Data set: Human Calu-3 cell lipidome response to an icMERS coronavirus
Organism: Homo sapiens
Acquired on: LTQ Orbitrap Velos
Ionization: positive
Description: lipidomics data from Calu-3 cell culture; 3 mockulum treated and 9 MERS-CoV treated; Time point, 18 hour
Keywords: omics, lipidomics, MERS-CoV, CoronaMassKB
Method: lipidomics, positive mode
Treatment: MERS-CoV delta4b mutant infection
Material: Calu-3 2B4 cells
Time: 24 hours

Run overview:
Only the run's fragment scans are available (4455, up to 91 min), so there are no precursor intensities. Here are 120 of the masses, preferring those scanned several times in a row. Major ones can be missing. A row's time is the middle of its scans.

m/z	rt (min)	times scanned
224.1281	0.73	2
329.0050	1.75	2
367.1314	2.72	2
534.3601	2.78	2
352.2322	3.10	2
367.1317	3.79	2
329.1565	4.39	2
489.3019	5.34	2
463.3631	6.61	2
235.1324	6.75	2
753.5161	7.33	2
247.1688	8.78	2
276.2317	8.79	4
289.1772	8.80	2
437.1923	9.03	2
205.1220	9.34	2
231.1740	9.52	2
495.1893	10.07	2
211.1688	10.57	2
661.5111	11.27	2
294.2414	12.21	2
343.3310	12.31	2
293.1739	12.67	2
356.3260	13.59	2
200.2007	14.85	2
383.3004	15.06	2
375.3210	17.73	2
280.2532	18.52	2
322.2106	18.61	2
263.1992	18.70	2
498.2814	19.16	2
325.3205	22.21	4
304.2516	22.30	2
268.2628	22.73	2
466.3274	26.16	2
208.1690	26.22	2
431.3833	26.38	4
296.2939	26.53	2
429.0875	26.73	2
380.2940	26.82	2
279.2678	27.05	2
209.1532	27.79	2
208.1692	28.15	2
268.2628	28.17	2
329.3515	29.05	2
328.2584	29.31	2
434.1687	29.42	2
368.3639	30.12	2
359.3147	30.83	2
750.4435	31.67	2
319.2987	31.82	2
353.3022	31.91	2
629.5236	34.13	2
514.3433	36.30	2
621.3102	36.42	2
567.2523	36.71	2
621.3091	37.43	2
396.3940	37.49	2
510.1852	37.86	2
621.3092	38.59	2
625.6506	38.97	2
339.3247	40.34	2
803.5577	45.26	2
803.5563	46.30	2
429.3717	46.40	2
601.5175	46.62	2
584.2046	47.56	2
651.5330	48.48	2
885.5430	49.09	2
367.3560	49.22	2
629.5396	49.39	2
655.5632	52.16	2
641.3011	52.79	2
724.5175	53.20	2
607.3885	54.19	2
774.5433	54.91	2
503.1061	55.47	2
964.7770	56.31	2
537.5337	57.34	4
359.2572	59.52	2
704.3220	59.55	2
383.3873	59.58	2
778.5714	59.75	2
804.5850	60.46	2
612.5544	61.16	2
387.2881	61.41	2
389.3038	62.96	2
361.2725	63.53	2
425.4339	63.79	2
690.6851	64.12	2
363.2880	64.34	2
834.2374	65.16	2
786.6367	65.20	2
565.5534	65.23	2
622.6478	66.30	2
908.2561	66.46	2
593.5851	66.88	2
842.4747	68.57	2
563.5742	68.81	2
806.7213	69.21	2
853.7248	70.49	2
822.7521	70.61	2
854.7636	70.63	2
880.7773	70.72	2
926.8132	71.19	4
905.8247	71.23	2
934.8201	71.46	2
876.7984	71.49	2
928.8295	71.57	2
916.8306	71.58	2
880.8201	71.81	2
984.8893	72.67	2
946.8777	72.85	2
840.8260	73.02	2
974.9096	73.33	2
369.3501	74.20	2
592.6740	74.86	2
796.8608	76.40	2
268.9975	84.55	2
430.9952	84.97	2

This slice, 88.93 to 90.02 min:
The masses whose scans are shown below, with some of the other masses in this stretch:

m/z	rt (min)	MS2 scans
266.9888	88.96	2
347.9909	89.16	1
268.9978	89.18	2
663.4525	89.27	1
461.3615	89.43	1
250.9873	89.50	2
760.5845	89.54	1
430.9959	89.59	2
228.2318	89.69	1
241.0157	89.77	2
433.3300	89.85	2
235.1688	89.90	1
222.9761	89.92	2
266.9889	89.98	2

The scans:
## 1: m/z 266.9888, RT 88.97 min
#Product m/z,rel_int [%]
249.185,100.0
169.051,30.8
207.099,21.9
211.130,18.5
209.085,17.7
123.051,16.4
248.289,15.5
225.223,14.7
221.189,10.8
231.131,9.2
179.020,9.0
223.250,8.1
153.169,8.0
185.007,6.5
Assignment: Reads as inorganic or metal-containing ion. A better scan would help confirm this.

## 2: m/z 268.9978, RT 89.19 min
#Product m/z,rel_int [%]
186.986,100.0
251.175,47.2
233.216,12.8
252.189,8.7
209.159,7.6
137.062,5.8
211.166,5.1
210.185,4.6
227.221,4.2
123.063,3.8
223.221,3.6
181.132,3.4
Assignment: Probably not a sample metabolite as such: salt cluster ion, C6H9O6Na4+. A better scan would help confirm this.

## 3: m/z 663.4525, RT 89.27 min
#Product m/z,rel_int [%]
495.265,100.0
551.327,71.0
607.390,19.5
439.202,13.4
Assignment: Tentatively Tris(2,4-di-tert-butylphenyl)phosphate, CC(C)(C)c1ccc(OP(=O)(Oc2ccc(C(C)(C)C)cc2C(C)(C)C)Oc2ccc(C(C)(C)C)cc2C(C)(C)C)c(C(C)(C)C)c1 (C42H63O4P, [M+H]+).
Ranked candidates for C42H63O4P [M+H]+: Tris(2,4-di-tert-butylphenyl)phosphate, CC(C)(C)c1ccc(OP(=O)(Oc2ccc(C(C)(C)C)cc2C(C)(C)C)Oc2ccc(C(C)(C)C)cc2C(C)(C)C)c(C(C)(C)C)c1, p=54%; tris(3,5-ditert-butylphenyl) phosphate, CC(C)(C)c1cc(OP(=O)(Oc2cc(C(C)(C)C)cc(C(C)(C)C)c2)Oc2cc(C(C)(C)C)cc(C(C)(C)C)c2)cc(C(C)(C)C)c1, p=4%; none of these, p=42%
Peak formulas, by exact mass: 607.390 C38H56O4P+; 551.327 C34H48O4P+; 495.265 C30H40O4P+; 439.202 C26H32O4P+

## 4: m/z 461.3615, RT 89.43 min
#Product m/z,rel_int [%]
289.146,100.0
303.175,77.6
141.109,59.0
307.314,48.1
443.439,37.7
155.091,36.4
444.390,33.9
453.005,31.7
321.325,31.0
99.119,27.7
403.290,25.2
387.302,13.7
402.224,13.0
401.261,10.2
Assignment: Ion formula probably C29H49O4+. A better scan would help confirm this. Some main peaks are unassigned, so the spectrum may be mixed.

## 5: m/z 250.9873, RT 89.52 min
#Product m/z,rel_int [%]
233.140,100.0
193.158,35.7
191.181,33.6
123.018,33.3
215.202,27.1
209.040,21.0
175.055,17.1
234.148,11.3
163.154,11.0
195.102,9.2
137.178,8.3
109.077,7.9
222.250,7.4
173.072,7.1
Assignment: Reads as inorganic or metal-containing ion. A better scan would help confirm this.

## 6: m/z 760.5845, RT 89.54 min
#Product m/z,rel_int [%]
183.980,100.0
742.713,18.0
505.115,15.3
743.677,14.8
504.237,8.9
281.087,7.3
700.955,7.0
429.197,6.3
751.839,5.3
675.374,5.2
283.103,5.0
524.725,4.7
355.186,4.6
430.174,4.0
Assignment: Composition C42H83NO8P+; not identified further. A better scan would help confirm this.

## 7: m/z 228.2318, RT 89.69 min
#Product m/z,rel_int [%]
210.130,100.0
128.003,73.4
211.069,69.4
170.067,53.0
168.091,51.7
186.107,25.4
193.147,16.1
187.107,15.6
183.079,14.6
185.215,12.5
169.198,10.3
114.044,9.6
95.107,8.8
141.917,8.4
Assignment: Ion formula probably C14H30NO+. A better scan would help confirm this.

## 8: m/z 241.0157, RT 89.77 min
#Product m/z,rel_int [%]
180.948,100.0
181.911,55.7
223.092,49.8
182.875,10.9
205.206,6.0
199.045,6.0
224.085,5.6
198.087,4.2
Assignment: Reads as inorganic or metal-containing ion. A better scan would help confirm this.

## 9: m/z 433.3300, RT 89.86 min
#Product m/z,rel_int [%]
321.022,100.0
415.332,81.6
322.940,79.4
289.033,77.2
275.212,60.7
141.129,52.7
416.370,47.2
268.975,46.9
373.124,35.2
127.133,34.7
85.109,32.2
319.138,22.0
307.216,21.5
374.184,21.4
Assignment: Ion formula probably C27H45O4+. Some main peaks are unassigned, so the spectrum may be mixed.

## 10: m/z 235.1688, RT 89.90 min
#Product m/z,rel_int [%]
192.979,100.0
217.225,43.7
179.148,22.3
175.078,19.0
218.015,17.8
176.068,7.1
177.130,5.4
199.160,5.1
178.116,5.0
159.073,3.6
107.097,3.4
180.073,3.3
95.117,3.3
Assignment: Ion formula probably C15H23O2+. A better scan would help confirm this. Some main peaks are unassigned, so the spectrum may be mixed.

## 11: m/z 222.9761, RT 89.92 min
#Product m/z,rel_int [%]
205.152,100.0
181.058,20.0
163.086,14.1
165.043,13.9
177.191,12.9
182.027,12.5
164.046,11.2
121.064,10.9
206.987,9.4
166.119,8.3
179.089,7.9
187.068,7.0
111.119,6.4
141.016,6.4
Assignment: Reads as inorganic or metal-containing ion. A better scan would help confirm this.

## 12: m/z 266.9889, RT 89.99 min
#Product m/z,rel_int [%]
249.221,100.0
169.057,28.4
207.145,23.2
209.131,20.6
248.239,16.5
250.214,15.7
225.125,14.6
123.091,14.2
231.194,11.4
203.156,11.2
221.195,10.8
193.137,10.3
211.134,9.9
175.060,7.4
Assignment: Reads as inorganic or metal-containing ion. A better scan would help confirm this.

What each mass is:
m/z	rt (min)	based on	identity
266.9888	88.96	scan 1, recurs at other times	probably an inorganic or metal-containing ion (perhaps background, or a peak's tail)
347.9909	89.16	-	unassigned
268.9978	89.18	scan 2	probably a salt cluster ion
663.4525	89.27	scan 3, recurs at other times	tentatively Tris(2,4-di-tert-butylphenyl)phosphate, C42H63O4P [M+H]+, usually a lab contaminant (perhaps background, or a peak's tail)
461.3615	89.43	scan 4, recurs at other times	tentatively C29H49O4+ (the spectrum may be mixed) (perhaps background, or a peak's tail)
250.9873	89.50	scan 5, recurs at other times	probably an inorganic or metal-containing ion (perhaps background, or a peak's tail)
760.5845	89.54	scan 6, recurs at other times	probably C42H83NO8P+ (perhaps background, or a peak's tail)
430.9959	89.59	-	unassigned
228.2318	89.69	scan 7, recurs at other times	tentatively C14H30NO+ (perhaps background, or a peak's tail)
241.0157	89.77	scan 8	probably an inorganic or metal-containing ion
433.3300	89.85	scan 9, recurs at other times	tentatively C27H45O4+ (the spectrum may be mixed) (perhaps background, or a peak's tail)
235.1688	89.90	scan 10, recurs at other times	tentatively C15H23O2+ (the spectrum may be mixed) (perhaps background, or a peak's tail)
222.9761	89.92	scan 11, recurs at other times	probably an inorganic or metal-containing ion (perhaps background, or a peak's tail)
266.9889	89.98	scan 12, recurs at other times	probably an inorganic or metal-containing ion (perhaps background, or a peak's tail)